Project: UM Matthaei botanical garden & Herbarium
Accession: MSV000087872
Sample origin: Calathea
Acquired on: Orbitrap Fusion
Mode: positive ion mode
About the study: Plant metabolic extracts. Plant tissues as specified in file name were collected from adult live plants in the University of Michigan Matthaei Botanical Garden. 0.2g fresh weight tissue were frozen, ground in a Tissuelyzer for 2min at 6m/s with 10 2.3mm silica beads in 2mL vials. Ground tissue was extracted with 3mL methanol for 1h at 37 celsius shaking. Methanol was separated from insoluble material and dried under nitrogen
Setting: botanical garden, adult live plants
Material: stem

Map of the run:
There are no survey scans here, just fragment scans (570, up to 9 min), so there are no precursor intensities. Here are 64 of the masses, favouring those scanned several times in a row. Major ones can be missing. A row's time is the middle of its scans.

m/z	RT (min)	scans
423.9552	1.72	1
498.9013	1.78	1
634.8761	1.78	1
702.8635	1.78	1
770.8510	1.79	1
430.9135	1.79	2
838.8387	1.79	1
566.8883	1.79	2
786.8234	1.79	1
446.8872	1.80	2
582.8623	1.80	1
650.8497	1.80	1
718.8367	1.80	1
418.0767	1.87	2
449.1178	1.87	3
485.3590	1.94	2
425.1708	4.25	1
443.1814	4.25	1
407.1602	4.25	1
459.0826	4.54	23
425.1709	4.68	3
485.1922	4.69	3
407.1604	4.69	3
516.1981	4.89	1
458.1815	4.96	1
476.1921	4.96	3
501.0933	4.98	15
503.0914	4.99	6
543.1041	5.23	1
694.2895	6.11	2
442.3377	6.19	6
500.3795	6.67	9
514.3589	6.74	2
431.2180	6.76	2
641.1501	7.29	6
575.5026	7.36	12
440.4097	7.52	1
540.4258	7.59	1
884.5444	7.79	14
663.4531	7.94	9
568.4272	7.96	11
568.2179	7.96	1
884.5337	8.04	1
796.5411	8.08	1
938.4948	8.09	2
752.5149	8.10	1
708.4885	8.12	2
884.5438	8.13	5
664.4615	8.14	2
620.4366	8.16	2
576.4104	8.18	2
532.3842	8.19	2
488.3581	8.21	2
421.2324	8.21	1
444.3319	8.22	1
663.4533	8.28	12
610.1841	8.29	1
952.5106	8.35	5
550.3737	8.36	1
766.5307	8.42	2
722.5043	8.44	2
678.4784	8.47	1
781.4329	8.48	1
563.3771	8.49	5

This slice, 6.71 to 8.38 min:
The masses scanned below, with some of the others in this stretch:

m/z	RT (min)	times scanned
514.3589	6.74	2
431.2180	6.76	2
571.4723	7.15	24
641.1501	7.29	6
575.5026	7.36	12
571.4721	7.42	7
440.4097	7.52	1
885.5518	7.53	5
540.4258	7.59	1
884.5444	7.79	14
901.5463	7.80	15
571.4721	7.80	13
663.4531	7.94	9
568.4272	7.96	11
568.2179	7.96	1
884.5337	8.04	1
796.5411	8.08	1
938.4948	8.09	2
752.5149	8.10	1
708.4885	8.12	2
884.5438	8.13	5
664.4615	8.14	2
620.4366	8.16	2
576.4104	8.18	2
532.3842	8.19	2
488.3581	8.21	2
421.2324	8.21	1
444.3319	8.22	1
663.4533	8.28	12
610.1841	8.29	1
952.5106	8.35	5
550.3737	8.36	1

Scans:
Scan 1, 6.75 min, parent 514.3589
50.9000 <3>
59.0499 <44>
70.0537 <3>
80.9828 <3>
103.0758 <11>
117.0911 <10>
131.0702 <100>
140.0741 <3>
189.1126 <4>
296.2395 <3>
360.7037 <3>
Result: Likely formula C24H48O10 ([M+NH4]+, ion C24H52NO10+).
Annotated peaks:
  189.1126 C9H17O4+
  131.0702 C6H11O3+
  117.0911 C6H13O2+
  103.0758 C5H11O2+
  59.0499 C3H7O+
Chance of each structure for C24H48O10 [M+NH4]+:
  CC(O)COC(C)COC(C)COC(C)COC(C)COC(C)COC(C)COC(C)C(=O)O (in silico), p=16%
  CC(O)COC(C)COC(C)COC(C)C(=O)OC(C)COC(C)COC(C)COC(C)CO, p=8%
  CC(O)COC(C)COC(C)COC(C)COC(C)COC(C)COC(C)COCCC(=O)O, p=4%
  other, p=72%

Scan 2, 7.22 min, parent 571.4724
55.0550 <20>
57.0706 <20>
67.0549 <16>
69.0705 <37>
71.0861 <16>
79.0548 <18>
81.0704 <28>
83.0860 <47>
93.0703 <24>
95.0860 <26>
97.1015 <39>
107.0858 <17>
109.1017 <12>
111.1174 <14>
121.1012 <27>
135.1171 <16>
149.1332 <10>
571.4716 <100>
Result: Composition C37H63O4+; not identified further. Class: Glycerolipids.
Annotated peaks:
  571.4716 C37H63O4+ (precursor)
  149.1332 C11H17+
  135.1171 C10H15+
  121.1012 C9H13+
  111.1174 C8H15+
  109.1017 C8H13+
  107.0858 C8H11+
  97.1015 C7H13+
  95.0860 C7H11+
  93.0703 C7H9+
  83.0860 C6H11+
  81.0704 C6H9+
  79.0548 C6H7+
  71.0861 C5H11+
  69.0705 C5H9+
  67.0549 C5H7+
  57.0706 C4H9+
  55.0550 C4H7+

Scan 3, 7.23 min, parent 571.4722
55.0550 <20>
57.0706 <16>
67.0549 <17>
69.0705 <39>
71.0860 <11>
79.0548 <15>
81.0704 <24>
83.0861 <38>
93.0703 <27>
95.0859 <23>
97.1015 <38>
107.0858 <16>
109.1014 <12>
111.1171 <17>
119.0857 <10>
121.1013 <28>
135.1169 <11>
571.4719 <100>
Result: Composition C37H63O4+; not identified further.
Annotated peaks:
  571.4719 C37H63O4+ (precursor)
  135.1169 C10H15+
  121.1013 C9H13+
  119.0857 C9H11+
  111.1171 C8H15+
  109.1014 C8H13+
  107.0858 C8H11+
  97.1015 C7H13+
  95.0859 C7H11+
  93.0703 C7H9+
  83.0861 C6H11+
  81.0704 C6H9+
  79.0548 C6H7+
  71.0860 C5H11+
  69.0705 C5H9+
  67.0549 C5H7+
  57.0706 C4H9+
  55.0550 C4H7+

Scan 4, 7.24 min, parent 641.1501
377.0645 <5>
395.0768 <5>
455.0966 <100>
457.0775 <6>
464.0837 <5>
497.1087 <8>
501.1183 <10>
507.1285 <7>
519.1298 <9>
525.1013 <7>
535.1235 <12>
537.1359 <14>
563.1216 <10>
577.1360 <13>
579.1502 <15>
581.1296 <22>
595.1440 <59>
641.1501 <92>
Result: Likely formula C31H28O15 ([M+H]+, ion C31H29O15+).
Annotated peaks:
  641.1501 C31H29O15+ (precursor)
  595.1440 C30H27O13+ (CH2O2 lost)
  581.1296 C29H25O13+ (C2H4O2 lost)
  579.1502 C30H27O12+ (CH2O3 lost)
  577.1360 C30H25O12+ (CH2O2 + H2O lost)
  563.1216 C29H23O12+ (C2H6O3 lost)
  535.1235 C28H23O11+ (C3H6O4 lost)
  525.1013 C26H21O12+ (C5H8O3 lost)
  519.1298 C28H23O10+ (C3H6O5 lost)
  507.1285 C27H23O10+ (C4H6O5 lost)
  501.1183 C28H21O9+ (C3H8O6 lost)
  497.1087 C25H21O11+ (C6H8O4 lost)
  457.0775 C22H17O11+ (C9H12O4 lost)
  455.0966 C23H19O10+ (C8H10O5 lost)
  395.0768 C21H15O8+
  377.0645 C21H13O7+

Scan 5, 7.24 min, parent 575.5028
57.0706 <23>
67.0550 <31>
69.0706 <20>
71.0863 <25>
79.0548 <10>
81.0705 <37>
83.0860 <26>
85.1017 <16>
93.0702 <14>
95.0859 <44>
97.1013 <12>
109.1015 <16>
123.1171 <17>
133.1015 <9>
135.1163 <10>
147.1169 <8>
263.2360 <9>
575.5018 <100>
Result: Likely formula C37H68O5 ([M+H-H2O]+, ion C37H67O4+).
Annotated peaks:
  575.5018 C37H67O4+ (precursor)
  263.2360 C18H31O+
  147.1169 C11H15+
  135.1163 C10H15+
  133.1015 C10H13+
  123.1171 C9H15+
  109.1015 C8H13+
  97.1013 C7H13+
  95.0859 C7H11+
  93.0702 C7H9+
  85.1017 C6H13+
  83.0860 C6H11+
  81.0705 C6H9+
  79.0548 C6H7+
  71.0863 C5H11+
  69.0706 C5H9+
  67.0550 C5H7+
  57.0706 C4H9+

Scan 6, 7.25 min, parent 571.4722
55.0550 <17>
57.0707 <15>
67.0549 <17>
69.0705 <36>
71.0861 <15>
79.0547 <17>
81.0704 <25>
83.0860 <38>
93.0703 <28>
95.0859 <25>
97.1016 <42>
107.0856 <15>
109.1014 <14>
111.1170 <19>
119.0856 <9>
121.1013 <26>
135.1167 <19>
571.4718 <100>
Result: Composition C37H63O4+; not identified further. Class: Glycerolipids.
Annotated peaks:
  571.4718 C37H63O4+ (precursor)
  135.1167 C10H15+
  121.1013 C9H13+
  119.0856 C9H11+
  111.1170 C8H15+
  109.1014 C8H13+
  107.0856 C8H11+
  97.1016 C7H13+
  95.0859 C7H11+
  93.0703 C7H9+
  83.0860 C6H11+
  81.0704 C6H9+
  79.0547 C6H7+
  71.0861 C5H11+
  69.0705 C5H9+
  67.0549 C5H7+
  57.0707 C4H9+
  55.0550 C4H7+

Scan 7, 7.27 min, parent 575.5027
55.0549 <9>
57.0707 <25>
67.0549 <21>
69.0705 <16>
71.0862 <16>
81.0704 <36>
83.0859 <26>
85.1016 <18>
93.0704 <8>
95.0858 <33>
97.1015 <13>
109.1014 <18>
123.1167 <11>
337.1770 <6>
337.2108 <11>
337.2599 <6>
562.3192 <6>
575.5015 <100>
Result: Likely formula C37H68O5 ([M+H-H2O]+, ion C37H67O4+).
Annotated peaks:
  575.5015 C37H67O4+ (precursor)
  123.1167 C9H15+
  109.1014 C8H13+
  97.1015 C7H13+
  95.0858 C7H11+
  93.0704 C7H9+
  85.1016 C6H13+
  83.0859 C6H11+
  81.0704 C6H9+
  71.0862 C5H11+
  69.0705 C5H9+
  67.0549 C5H7+
  57.0707 C4H9+
  55.0549 C4H7+

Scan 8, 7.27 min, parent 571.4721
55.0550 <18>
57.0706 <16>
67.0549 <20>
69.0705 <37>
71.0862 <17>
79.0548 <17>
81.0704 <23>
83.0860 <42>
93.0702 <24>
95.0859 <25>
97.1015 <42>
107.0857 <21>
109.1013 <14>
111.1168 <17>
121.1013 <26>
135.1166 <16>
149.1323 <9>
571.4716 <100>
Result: Composition C37H63O4+; not identified further.
Annotated peaks:
  571.4716 C37H63O4+ (precursor)
  149.1323 C11H17+
  135.1166 C10H15+
  121.1013 C9H13+
  111.1168 C8H15+
  109.1013 C8H13+
  107.0857 C8H11+
  97.1015 C7H13+
  95.0859 C7H11+
  93.0702 C7H9+
  83.0860 C6H11+
  81.0704 C6H9+
  79.0548 C6H7+
  71.0862 C5H11+
  69.0705 C5H9+
  67.0549 C5H7+
  57.0706 C4H9+
  55.0550 C4H7+

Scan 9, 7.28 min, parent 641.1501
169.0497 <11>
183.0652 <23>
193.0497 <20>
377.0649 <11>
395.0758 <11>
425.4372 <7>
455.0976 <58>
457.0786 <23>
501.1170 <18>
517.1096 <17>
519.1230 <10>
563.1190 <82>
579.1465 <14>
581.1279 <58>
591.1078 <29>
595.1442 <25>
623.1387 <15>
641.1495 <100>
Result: Likely formula C31H28O15 ([M+H]+, ion C31H29O15+).
Annotated peaks:
  641.1495 C31H29O15+ (precursor)
  623.1387 C31H27O14+ (H2O lost)
  595.1442 C30H27O13+ (CH2O2 lost)
  581.1279 C29H25O13+ (C2H4O2 lost)
  563.1190 C29H23O12+ (C2H6O3 lost)
  501.1170 C28H21O9+ (C3H8O6 lost)
  457.0786 C22H17O11+ (C9H12O4 lost)
  455.0976 C23H19O10+ (C8H10O5 lost)
  395.0758 C21H15O8+
  377.0649 C21H13O7+
  193.0497 C10H9O4+
  183.0652 C9H11O4+
  169.0497 C8H9O4+

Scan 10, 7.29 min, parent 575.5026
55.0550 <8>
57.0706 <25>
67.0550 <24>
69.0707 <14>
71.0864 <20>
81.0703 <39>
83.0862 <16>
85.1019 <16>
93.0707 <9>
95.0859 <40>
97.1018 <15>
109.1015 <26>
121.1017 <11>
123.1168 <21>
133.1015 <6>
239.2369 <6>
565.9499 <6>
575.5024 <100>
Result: Likely formula C37H68O5 ([M+H-H2O]+, ion C37H67O4+).
Annotated peaks:
  575.5024 C37H67O4+ (precursor)
  239.2369 C16H31O+
  133.1015 C10H13+
  123.1168 C9H15+
  121.1017 C9H13+
  109.1015 C8H13+
  97.1018 C7H13+
  95.0859 C7H11+
  93.0707 C7H9+
  85.1019 C6H13+
  83.0862 C6H11+
  81.0703 C6H9+
  71.0864 C5H11+
  69.0707 C5H9+
  67.0550 C5H7+
  57.0706 C4H9+
  55.0550 C4H7+

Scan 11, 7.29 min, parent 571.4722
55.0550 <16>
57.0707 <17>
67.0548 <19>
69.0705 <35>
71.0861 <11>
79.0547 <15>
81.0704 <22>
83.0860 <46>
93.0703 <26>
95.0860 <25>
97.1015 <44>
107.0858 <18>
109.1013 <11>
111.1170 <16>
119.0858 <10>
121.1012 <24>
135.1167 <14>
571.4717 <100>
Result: Composition C37H63O4+; not identified further.
Annotated peaks:
  571.4717 C37H63O4+ (precursor)
  135.1167 C10H15+
  121.1012 C9H13+
  119.0858 C9H11+
  111.1170 C8H15+
  109.1013 C8H13+
  107.0858 C8H11+
  97.1015 C7H13+
  95.0860 C7H11+
  93.0703 C7H9+
  83.0860 C6H11+
  81.0704 C6H9+
  79.0547 C6H7+
  71.0861 C5H11+
  69.0705 C5H9+
  67.0548 C5H7+
  57.0707 C4H9+
  55.0550 C4H7+

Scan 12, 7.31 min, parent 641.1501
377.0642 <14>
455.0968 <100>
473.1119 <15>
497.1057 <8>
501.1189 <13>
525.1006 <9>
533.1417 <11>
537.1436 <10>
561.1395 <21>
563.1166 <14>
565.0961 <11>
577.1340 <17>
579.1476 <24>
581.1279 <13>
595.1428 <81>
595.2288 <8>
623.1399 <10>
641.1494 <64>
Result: Likely formula C31H28O15 ([M+H]+, ion C31H29O15+).
Annotated peaks:
  641.1494 C31H29O15+ (precursor)
  623.1399 C31H27O14+ (H2O lost)
  595.1428 C30H27O13+ (CH2O2 lost)
  581.1279 C29H25O13+ (C2H4O2 lost)
  579.1476 C30H27O12+ (CH2O3 lost)
  577.1340 C30H25O12+ (CH2O2 + H2O lost)
  565.0961 C28H21O13+ (C3H8O2 lost)
  563.1166 C29H23O12+ (C2H6O3 lost)
  561.1395 C30H25O11+ (CH4O4 lost)
  525.1006 C26H21O12+ (C5H8O3 lost)
  501.1189 C28H21O9+ (C3H8O6 lost)
  455.0968 C23H19O10+ (C8H10O5 lost)
  377.0642 C21H13O7+

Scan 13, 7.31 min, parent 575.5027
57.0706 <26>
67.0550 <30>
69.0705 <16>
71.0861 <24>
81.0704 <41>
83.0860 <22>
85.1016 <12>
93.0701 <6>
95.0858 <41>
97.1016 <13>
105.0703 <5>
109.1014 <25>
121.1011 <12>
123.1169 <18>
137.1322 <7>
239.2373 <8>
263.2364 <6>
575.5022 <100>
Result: Likely formula C37H68O5 ([M+H-H2O]+, ion C37H67O4+). Class: Glycerolipids.
Annotated peaks:
  575.5022 C37H67O4+ (precursor)
  263.2364 C18H31O+
  239.2373 C16H31O+
  137.1322 C10H17+
  123.1169 C9H15+
  121.1011 C9H13+
  109.1014 C8H13+
  105.0703 C8H9+
  97.1016 C7H13+
  95.0858 C7H11+
  93.0701 C7H9+
  85.1016 C6H13+
  83.0860 C6H11+
  81.0704 C6H9+
  71.0861 C5H11+
  69.0705 C5H9+
  67.0550 C5H7+
  57.0706 C4H9+

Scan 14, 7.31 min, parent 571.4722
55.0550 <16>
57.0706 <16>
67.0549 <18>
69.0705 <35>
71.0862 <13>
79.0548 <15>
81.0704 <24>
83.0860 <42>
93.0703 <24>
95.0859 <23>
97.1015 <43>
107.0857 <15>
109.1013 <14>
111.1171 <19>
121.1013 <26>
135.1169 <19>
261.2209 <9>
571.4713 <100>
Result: Composition C37H63O4+; not identified further. Class: Glycerolipids.
Annotated peaks:
  571.4713 C37H63O4+ (precursor)
  261.2209 C18H29O+
  135.1169 C10H15+
  121.1013 C9H13+
  111.1171 C8H15+
  109.1013 C8H13+
  107.0857 C8H11+
  97.1015 C7H13+
  95.0859 C7H11+
  93.0703 C7H9+
  83.0860 C6H11+
  81.0704 C6H9+
  79.0548 C6H7+
  71.0862 C5H11+
  69.0705 C5H9+
  67.0549 C5H7+
  57.0706 C4H9+
  55.0550 C4H7+

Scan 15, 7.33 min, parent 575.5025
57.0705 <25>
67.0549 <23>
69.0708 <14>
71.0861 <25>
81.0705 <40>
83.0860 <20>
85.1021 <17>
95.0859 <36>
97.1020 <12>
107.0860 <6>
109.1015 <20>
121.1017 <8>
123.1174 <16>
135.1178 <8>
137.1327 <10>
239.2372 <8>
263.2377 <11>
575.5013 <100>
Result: Likely formula C37H68O5 ([M+H-H2O]+, ion C37H67O4+). Class: Glycerolipids.
Annotated peaks:
  575.5013 C37H67O4+ (precursor)
  263.2377 C18H31O+
  239.2372 C16H31O+
  137.1327 C10H17+
  135.1178 C10H15+
  123.1174 C9H15+
  121.1017 C9H13+
  109.1015 C8H13+
  107.0860 C8H11+
  97.1020 C7H13+
  95.0859 C7H11+
  85.1021 C6H13+
  83.0860 C6H11+
  81.0705 C6H9+
  71.0861 C5H11+
  69.0708 C5H9+
  67.0549 C5H7+
  57.0705 C4H9+

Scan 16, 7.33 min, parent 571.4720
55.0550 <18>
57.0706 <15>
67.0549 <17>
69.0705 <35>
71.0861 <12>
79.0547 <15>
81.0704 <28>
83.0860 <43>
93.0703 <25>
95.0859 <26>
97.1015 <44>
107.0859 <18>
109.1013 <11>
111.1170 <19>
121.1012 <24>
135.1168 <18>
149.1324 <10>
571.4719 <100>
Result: Composition C37H63O4+; not identified further.
Annotated peaks:
  571.4719 C37H63O4+ (precursor)
  149.1324 C11H17+
  135.1168 C10H15+
  121.1012 C9H13+
  111.1170 C8H15+
  109.1013 C8H13+
  107.0859 C8H11+
  97.1015 C7H13+
  95.0859 C7H11+
  93.0703 C7H9+
  83.0860 C6H11+
  81.0704 C6H9+
  79.0547 C6H7+
  71.0861 C5H11+
  69.0705 C5H9+
  67.0549 C5H7+
  57.0706 C4H9+
  55.0550 C4H7+

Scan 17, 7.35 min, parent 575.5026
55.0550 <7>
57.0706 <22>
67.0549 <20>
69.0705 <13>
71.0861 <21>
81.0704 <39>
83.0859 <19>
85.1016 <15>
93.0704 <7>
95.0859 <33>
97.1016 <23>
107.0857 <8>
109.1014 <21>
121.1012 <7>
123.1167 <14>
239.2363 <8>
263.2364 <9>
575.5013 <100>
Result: Likely formula C37H68O5 ([M+H-H2O]+, ion C37H67O4+).
Annotated peaks:
  575.5013 C37H67O4+ (precursor)
  263.2364 C18H31O+
  239.2363 C16H31O+
  123.1167 C9H15+
  121.1012 C9H13+
  109.1014 C8H13+
  107.0857 C8H11+
  97.1016 C7H13+
  95.0859 C7H11+
  93.0704 C7H9+
  85.1016 C6H13+
  83.0859 C6H11+
  81.0704 C6H9+
  71.0861 C5H11+
  69.0705 C5H9+
  67.0549 C5H7+
  57.0706 C4H9+
  55.0550 C4H7+

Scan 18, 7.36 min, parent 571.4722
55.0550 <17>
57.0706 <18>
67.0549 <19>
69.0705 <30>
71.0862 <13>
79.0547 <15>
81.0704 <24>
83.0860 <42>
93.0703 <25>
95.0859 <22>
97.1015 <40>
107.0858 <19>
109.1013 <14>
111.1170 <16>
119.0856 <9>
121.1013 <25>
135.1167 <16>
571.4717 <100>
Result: Composition C37H63O4+; not identified further.
Annotated peaks:
  571.4717 C37H63O4+ (precursor)
  135.1167 C10H15+
  121.1013 C9H13+
  119.0856 C9H11+
  111.1170 C8H15+
  109.1013 C8H13+
  107.0858 C8H11+
  97.1015 C7H13+
  95.0859 C7H11+
  93.0703 C7H9+
  83.0860 C6H11+
  81.0704 C6H9+
  79.0547 C6H7+
  71.0862 C5H11+
  69.0705 C5H9+
  67.0549 C5H7+
  57.0706 C4H9+
  55.0550 C4H7+

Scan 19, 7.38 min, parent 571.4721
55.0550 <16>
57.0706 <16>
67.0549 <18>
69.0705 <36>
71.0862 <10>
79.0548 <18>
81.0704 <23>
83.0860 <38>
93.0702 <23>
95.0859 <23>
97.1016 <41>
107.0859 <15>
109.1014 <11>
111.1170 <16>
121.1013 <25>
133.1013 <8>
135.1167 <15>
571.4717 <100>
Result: Composition C37H63O4+; not identified further.
Annotated peaks:
  571.4717 C37H63O4+ (precursor)
  135.1167 C10H15+
  133.1013 C10H13+
  121.1013 C9H13+
  111.1170 C8H15+
  109.1014 C8H13+
  107.0859 C8H11+
  97.1016 C7H13+
  95.0859 C7H11+
  93.0702 C7H9+
  83.0860 C6H11+
  81.0704 C6H9+
  79.0548 C6H7+
  71.0862 C5H11+
  69.0705 C5H9+
  67.0549 C5H7+
  57.0706 C4H9+
  55.0550 C4H7+

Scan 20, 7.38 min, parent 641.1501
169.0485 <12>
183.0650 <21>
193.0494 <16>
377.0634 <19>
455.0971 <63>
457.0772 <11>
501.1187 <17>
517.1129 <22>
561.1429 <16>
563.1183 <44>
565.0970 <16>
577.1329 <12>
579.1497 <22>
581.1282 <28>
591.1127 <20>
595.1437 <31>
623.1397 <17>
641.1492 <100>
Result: Likely formula C31H28O15 ([M+H]+, ion C31H29O15+).
Annotated peaks:
  641.1492 C31H29O15+ (precursor)
  623.1397 C31H27O14+ (H2O lost)
  595.1437 C30H27O13+ (CH2O2 lost)
  591.1127 C30H23O13+
  581.1282 C29H25O13+ (C2H4O2 lost)
  579.1497 C30H27O12+ (CH2O3 lost)
  577.1329 C30H25O12+ (CH2O2 + H2O lost)
  565.0970 C28H21O13+ (C3H8O2 lost)
  563.1183 C29H23O12+ (C2H6O3 lost)
  517.1129 C28H21O10+ (C3H8O5 lost)
  501.1187 C28H21O9+ (C3H8O6 lost)
  457.0772 C22H17O11+ (C9H12O4 lost)
  455.0971 C23H19O10+ (C8H10O5 lost)
  193.0494 C10H9O4+
  183.0650 C9H11O4+

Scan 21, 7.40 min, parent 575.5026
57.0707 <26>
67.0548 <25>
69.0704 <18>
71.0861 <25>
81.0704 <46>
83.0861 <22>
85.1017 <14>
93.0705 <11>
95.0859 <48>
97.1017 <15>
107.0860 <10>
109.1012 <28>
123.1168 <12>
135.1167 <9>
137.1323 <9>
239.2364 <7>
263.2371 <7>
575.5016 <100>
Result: Likely formula C37H68O5 ([M+H-H2O]+, ion C37H67O4+).
Annotated peaks:
  575.5016 C37H67O4+ (precursor)
  263.2371 C18H31O+
  239.2364 C16H31O+
  137.1323 C10H17+
  135.1167 C10H15+
  123.1168 C9H15+
  109.1012 C8H13+
  107.0860 C8H11+
  97.1017 C7H13+
  95.0859 C7H11+
  93.0705 C7H9+
  85.1017 C6H13+
  83.0861 C6H11+
  81.0704 C6H9+
  71.0861 C5H11+
  69.0704 C5H9+
  67.0548 C5H7+
  57.0707 C4H9+

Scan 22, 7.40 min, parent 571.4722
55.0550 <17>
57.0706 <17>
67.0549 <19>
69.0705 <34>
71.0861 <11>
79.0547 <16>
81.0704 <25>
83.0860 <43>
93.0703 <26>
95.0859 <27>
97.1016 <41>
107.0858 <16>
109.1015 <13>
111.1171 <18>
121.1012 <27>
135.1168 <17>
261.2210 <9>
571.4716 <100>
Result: Composition C37H63O4+; not identified further. Class: Glycerolipids.
Annotated peaks:
  571.4716 C37H63O4+ (precursor)
  261.2210 C18H29O+
  135.1168 C10H15+
  121.1012 C9H13+
  111.1171 C8H15+
  109.1015 C8H13+
  107.0858 C8H11+
  97.1016 C7H13+
  95.0859 C7H11+
  93.0703 C7H9+
  83.0860 C6H11+
  81.0704 C6H9+
  79.0547 C6H7+
  71.0861 C5H11+
  69.0705 C5H9+
  67.0549 C5H7+
  57.0706 C4H9+
  55.0550 C4H7+

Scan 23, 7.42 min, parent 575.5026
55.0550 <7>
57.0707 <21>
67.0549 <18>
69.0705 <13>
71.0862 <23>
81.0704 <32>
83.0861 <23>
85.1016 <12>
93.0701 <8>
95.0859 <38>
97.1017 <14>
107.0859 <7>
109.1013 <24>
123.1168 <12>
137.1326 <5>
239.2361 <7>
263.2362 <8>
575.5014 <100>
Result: Likely formula C37H68O5 ([M+H-H2O]+, ion C37H67O4+).
Annotated peaks:
  575.5014 C37H67O4+ (precursor)
  263.2362 C18H31O+
  239.2361 C16H31O+
  137.1326 C10H17+
  123.1168 C9H15+
  109.1013 C8H13+
  107.0859 C8H11+
  97.1017 C7H13+
  95.0859 C7H11+
  93.0701 C7H9+
  85.1016 C6H13+
  83.0861 C6H11+
  81.0704 C6H9+
  71.0862 C5H11+
  69.0705 C5H9+
  67.0549 C5H7+
  57.0707 C4H9+
  55.0550 C4H7+

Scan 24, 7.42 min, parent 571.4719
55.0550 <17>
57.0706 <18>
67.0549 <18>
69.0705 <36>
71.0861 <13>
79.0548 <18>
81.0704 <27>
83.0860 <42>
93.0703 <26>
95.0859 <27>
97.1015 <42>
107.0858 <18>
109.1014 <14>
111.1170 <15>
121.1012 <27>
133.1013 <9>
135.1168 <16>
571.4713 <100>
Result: Composition C37H63O4+; not identified further.
Annotated peaks:
  571.4713 C37H63O4+ (precursor)
  135.1168 C10H15+
  133.1013 C10H13+
  121.1012 C9H13+
  111.1170 C8H15+
  109.1014 C8H13+
  107.0858 C8H11+
  97.1015 C7H13+
  95.0859 C7H11+
  93.0703 C7H9+
  83.0860 C6H11+
  81.0704 C6H9+
  79.0548 C6H7+
  71.0861 C5H11+
  69.0705 C5H9+
  67.0549 C5H7+
  57.0706 C4H9+
  55.0550 C4H7+

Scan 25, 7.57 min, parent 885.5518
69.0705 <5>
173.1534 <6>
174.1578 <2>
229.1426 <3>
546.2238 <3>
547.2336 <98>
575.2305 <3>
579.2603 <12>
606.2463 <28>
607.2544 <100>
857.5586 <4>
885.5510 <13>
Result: [M+H]+ of C55H72N4O6; a weak lead is Pheophytin-b, C=Cc1c(C)c2cc3nc(c4c5[nH]c(cc6nc(cc1[nH]2)C(C=O)=C6CC)c(C)c5C(=O)C4C(=O)OC)C(CCC(=O)OCC=C(C)CCCC(C)CCCC(C)CCCC(C)C)C3C or something close to it. Class: Tetrapyrroles and derivatives.
Annotated peaks:
  885.5510 C55H73N4O6+ (precursor)
  857.5586 C54H73N4O5+ (CO lost)
  607.2544 C35H35N4O6+
  606.2463 C35H34N4O6+•
  579.2603 C34H35N4O5+
  547.2336 C33H31N4O4+
  173.1534 C10H21O2+
  69.0705 C5H9+

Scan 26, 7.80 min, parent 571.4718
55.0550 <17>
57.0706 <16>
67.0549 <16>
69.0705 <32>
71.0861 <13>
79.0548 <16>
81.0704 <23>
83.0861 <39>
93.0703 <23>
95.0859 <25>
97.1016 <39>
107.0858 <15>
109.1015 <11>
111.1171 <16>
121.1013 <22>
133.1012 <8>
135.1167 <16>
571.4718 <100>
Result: Tentative composition C37H63O4+.
Annotated peaks:
  571.4718 C37H63O4+ (precursor)
  135.1167 C10H15+
  133.1012 C10H13+
  121.1013 C9H13+
  111.1171 C8H15+
  109.1015 C8H13+
  107.0858 C8H11+
  97.1016 C7H13+
  95.0859 C7H11+
  93.0703 C7H9+
  83.0861 C6H11+
  81.0704 C6H9+
  79.0548 C6H7+
  71.0861 C5H11+
  69.0705 C5H9+
  67.0549 C5H7+
  57.0706 C4H9+
  55.0550 C4H7+

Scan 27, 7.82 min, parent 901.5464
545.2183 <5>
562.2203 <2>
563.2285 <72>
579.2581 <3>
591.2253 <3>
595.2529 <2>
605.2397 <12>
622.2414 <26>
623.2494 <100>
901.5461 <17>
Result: [M+H]+ of C55H72N4O7; a weak lead is C=CC1=C(C)C2=NC1=CC1=NC(=C(CC)C1=CO)C=c1[nH]c3c(c1C)C(=O)C(O)(C(=O)OC)C=3C1=NC(=C2)C(C)C1CCC(=O)OCC=C(C)CCCC(C)CCCC(C)CCCC(C)C or something close to it.
Annotated peaks:
  901.5461 C55H73N4O7+ (precursor)
  623.2494 C35H35N4O7+
  622.2414 C35H34N4O7+•
  605.2397 C35H33N4O6+
  563.2285 C33H31N4O5+
  545.2183 C33H29N4O4+

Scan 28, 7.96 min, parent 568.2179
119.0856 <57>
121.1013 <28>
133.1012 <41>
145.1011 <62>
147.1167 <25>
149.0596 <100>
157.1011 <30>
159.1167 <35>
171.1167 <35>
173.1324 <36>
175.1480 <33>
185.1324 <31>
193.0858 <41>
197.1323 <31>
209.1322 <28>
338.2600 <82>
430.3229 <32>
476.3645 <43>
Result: Likely formula C30H30O10 ([M+NH4]+, ion C30H34NO10+). A better scan would help confirm this.
Annotated peaks:
  209.1322 C16H17+
  197.1323 C15H17+
  193.0858 C11H13O3+
  185.1324 C14H17+
  175.1480 C13H19+
  173.1324 C13H17+
  171.1167 C13H15+
  159.1167 C12H15+
  157.1011 C12H13+
  149.0596 C9H9O2+
  147.1167 C11H15+
  145.1011 C11H13+
  133.1012 C10H13+
  121.1013 C9H13+
  119.0856 C9H11+
Chance of each structure for C30H30O10 [M+NH4]+:
  O=C(OCCOCCOC(=O)c1ccccc1C(=O)OCCOCCOC(=O)c1ccccc1)c1ccccc1 (in silico), p=11%
  other, p=89%

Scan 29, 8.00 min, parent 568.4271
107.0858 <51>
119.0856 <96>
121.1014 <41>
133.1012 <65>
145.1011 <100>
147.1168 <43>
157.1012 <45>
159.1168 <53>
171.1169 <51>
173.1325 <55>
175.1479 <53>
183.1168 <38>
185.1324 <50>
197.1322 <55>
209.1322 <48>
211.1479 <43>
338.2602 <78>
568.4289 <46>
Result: By mass alone: 173.1325 C13H17+, 171.1169 C13H15+, 159.1168 C12H15+, 157.1012 C12H13+, 147.1168 C11H15+, 145.1011 C11H13+, 133.1012 C10H13+, 121.1014 C9H13+, 119.0856 C9H11+, 107.0858 C8H11+. Candidate ion formulas, none certain: C36H59NO2P+ 0.12.

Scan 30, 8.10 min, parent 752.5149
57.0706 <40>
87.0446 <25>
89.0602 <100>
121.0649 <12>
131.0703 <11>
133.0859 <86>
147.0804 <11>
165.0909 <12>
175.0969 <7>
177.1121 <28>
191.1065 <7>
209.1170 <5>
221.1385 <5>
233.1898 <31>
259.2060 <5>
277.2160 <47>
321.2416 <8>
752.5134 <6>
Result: [M+NH4]+ of C38H70O13, probably CC(C)(C)CC(C)(C)c1ccc(OCCOCCOCCOCCOCCOCCOCCOCCOCCOCCOCCOCCO)cc1. Class: Benzene and substituted derivatives.
Annotated peaks:
  752.5134 C38H74NO13+ (precursor)
  321.2416 C20H33O3+
  277.2160 C18H29O2+
  259.2060 C18H27O+
  233.1898 C16H25O+
  221.1385 C10H21O5+
  209.1170 C12H17O3+
  191.1065 C12H15O2+
  177.1121 C8H17O4+
  175.0969 C8H15O4+
  165.0909 C10H13O2+
  147.0804 C10H11O+
  133.0859 C6H13O3+
  131.0703 C6H11O3+
  121.0649 C8H9O+
  89.0602 C4H9O2+
  87.0446 C4H7O2+
  57.0706 C4H9+
Chance of each structure for C38H70O13 [M+NH4]+:
  CC(C)(C)CC(C)(C)c1ccc(OCCOCCOCCOCCOCCOCCOCCOCCOCCOCCOCCOCCO)cc1, p=74%
  CCCCCCCCc1ccc(OCCOCCOCCOCCOCCOCCOCCOCCOCCOCCOCCOCCO)cc1, p=4%
  other, p=22%

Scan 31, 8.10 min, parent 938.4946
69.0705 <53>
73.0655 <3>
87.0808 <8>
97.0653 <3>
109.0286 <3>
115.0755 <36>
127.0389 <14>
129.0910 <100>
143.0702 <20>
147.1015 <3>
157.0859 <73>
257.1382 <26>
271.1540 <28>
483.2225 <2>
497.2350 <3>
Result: Tentative composition C55H69N3NaO9+. This ion alone may not settle the call.
Annotated peaks:
  271.1540 C14H23O5+
  257.1382 C13H21O5+
  157.0859 C8H13O3+
  143.0702 C7H11O3+
  129.0910 C7H13O2+
  127.0389 C6H7O3+
  115.0755 C6H11O2+
  87.0808 C5H11O+
  69.0705 C5H9+

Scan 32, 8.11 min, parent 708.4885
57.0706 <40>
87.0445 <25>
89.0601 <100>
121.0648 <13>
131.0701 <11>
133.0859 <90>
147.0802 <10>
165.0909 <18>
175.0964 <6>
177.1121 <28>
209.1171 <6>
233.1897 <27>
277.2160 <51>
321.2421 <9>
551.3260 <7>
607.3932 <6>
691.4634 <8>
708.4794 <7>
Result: [M+NH4]+ of C36H66O12; best candidate, uncertain: Octoxynol-11, CC(C)(C)CC(C)(C)c1ccc(OCCOCCOCCOCCOCCOCCOCCOCCOCCOCCOCCO)cc1.
Annotated peaks:
  691.4634 C36H67O12+ (NH3 lost)
  321.2421 C20H33O3+
  277.2160 C18H29O2+
  233.1897 C16H25O+
  209.1171 C12H17O3+
  177.1121 C8H17O4+
  175.0964 C8H15O4+
  165.0909 C10H13O2+
  147.0802 C10H11O+
  133.0859 C6H13O3+
  131.0701 C6H11O3+
  121.0648 C8H9O+
  89.0601 C4H9O2+
  87.0445 C4H7O2+
  57.0706 C4H9+
Chance of each structure for C36H66O12 [M+NH4]+:
  Octoxynol-11, CC(C)(C)CC(C)(C)c1ccc(OCCOCCOCCOCCOCCOCCOCCOCCOCCOCCOCCO)cc1, p=57%
  CCCCCCCCc1ccc(OCCOCCOCCOCCOCCOCCOCCOCCOCCOCCOCCO)cc1, p=8%
  other, p=35%

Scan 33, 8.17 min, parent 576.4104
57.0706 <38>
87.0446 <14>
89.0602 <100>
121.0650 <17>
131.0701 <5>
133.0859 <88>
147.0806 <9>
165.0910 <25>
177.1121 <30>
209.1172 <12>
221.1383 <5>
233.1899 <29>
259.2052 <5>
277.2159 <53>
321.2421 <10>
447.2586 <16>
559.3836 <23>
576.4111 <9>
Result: [M+NH4]+ of C30H54O9; best candidate, uncertain: Anapoe-X-114, CC(C)(C)CC(C)(C)c1ccc(OCCOCCOCCOCCOCCOCCOCCOCCO)cc1.
Annotated peaks:
  576.4111 C30H58NO9+ (precursor)
  559.3836 C30H55O9+ (NH3 lost)
  447.2586 C22H39O9+ (C8H19N lost)
  277.2159 C18H29O2+
  259.2052 C18H27O+
  233.1899 C16H25O+
  221.1383 C10H21O5+
  209.1172 C12H17O3+
  177.1121 C8H17O4+
  165.0910 C10H13O2+
  147.0806 C10H11O+
  133.0859 C6H13O3+
  131.0701 C6H11O3+
  121.0650 C8H9O+
  89.0602 C4H9O2+
  87.0446 C4H7O2+
  57.0706 C4H9+
Chance of each structure for C30H54O9 [M+NH4]+:
  Anapoe-X-114, CC(C)(C)CC(C)(C)c1ccc(OCCOCCOCCOCCOCCOCCOCCOCCO)cc1, p=54%
  CCCCCCCCc1ccc(OCCOCCOCCOCCOCCOCCOCCOCCO)cc1, p=11%
  other, p=35%

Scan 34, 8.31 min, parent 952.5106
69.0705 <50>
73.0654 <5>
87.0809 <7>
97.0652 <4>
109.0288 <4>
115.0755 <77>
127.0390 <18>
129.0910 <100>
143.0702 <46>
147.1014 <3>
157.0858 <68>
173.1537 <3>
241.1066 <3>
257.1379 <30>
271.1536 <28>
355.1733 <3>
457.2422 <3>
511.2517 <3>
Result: Tentative composition C45H78NO20+.
Annotated peaks:
  271.1536 C14H23O5+
  257.1379 C13H21O5+
  157.0858 C8H13O3+
  143.0702 C7H11O3+
  129.0910 C7H13O2+
  127.0390 C6H7O3+
  115.0755 C6H11O2+
  87.0809 C5H11O+
  73.0654 C4H9O+
  69.0705 C5H9+

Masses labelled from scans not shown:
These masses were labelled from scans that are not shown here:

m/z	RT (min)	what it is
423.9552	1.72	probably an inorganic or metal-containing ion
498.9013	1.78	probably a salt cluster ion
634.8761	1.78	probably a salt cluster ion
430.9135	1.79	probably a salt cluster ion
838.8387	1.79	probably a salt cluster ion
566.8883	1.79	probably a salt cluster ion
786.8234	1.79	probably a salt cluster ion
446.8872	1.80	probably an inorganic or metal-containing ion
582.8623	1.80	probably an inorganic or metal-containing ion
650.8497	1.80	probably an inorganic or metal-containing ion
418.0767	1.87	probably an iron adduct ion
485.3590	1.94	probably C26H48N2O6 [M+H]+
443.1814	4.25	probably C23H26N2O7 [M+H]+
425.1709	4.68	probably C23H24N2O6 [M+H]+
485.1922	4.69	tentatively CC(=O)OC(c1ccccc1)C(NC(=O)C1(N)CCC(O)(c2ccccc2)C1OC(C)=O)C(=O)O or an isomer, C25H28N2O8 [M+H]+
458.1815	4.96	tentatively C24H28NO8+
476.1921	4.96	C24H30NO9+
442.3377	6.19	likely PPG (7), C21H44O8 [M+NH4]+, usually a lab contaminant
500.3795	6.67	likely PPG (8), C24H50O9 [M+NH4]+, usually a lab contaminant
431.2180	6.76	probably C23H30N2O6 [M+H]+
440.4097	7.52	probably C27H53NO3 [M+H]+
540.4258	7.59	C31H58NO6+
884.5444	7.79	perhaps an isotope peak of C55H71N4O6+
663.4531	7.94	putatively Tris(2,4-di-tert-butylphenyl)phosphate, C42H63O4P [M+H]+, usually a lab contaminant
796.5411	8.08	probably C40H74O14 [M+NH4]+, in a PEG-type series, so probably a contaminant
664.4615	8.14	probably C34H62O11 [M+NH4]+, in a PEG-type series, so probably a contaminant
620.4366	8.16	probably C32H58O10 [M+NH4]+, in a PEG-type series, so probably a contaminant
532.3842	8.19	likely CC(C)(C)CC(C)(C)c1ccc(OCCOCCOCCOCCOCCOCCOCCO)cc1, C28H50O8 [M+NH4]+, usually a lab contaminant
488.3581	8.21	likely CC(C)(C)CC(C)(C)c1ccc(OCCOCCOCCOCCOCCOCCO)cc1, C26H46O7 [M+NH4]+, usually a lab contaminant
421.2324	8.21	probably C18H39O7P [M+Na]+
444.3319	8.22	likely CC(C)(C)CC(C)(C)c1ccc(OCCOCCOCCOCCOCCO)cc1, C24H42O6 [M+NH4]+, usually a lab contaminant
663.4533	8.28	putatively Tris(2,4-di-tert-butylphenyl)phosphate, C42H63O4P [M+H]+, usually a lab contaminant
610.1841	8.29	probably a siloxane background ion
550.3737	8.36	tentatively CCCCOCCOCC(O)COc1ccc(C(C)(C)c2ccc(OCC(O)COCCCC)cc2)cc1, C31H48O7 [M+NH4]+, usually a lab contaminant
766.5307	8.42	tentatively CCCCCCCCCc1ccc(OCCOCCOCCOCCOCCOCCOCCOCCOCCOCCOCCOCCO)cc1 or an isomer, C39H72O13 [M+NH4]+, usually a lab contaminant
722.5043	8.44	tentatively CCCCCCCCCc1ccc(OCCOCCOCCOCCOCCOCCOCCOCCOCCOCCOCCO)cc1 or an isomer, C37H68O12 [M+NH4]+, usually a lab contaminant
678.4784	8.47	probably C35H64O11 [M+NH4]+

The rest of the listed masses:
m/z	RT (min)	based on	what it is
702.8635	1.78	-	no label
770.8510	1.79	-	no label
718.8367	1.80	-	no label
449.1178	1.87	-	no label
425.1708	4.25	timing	probably [M+H-H2O]+ of the molecule that gives 443.1814 (C23H26N2O7)
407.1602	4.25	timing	probably [M+H-2H2O]+ of the molecule that gives 443.1814 (C23H26N2O7)
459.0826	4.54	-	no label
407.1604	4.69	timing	probably [M+H-H2O]+ of the molecule that gives 425.1709 (C23H24N2O6)
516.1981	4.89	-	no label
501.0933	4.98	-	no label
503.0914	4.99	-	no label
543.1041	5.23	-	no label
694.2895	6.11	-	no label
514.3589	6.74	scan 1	probably C24H48O10 [M+NH4]+
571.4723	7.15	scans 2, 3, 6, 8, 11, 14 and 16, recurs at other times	C37H63O4+ (perhaps background, or a peak's tail)
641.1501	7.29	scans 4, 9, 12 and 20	probably C31H28O15 [M+H]+
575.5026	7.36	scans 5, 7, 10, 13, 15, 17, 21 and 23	probably C37H68O5 [M+H-H2O]+
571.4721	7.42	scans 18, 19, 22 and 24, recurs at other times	C37H63O4+ (perhaps background, or a peak's tail)
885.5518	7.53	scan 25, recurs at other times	tentatively Pheophytin-b or an isomer, C55H72N4O6 [M+H]+ (perhaps background, or a peak's tail)
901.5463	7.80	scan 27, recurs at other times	tentatively C=CC1=C(C)C2=NC1=CC1=NC(=C(CC)C1=CO)C=c1[nH]c3c(c1C)C(=O)C(O)(C(=O)OC)C=3C1=NC(=C2)C(C)C1CCC(=O)OCC=C(C)CCCC(C)CCCC(C)CCCC(C)C or an isomer, C55H72N4O7 [M+H]+ (perhaps background, or a peak's tail)
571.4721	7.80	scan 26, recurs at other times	tentatively C37H63O4+ (perhaps background, or a peak's tail)
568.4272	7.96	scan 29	no label
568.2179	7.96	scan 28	probably C30H30O10 [M+NH4]+
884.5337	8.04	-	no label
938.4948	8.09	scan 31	tentatively C55H69N3NaO9+
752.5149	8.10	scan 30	likely CC(C)(C)CC(C)(C)c1ccc(OCCOCCOCCOCCOCCOCCOCCOCCOCCOCCOCCOCCO)cc1, C38H70O13 [M+NH4]+, usually a lab contaminant
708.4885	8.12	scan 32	tentatively Octoxynol-11, C36H66O12 [M+NH4]+, usually a lab contaminant
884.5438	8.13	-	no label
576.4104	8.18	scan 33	tentatively Anapoe-X-114, C30H54O9 [M+NH4]+, usually a lab contaminant
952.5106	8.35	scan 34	tentatively C45H78NO20+
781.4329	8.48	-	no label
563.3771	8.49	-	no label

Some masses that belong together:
- At 4.25 min, 3 masses probably come from one molecule, C23H26N2O7: 443.1814 [M+H]+, 425.1708 [M+H-H2O]+ and 407.1602 [M+H-2H2O]+.
- At 4.68 min, 2 masses probably come from one molecule, C23H24N2O6: 425.1709 [M+H]+ and 407.1604 [M+H-H2O]+.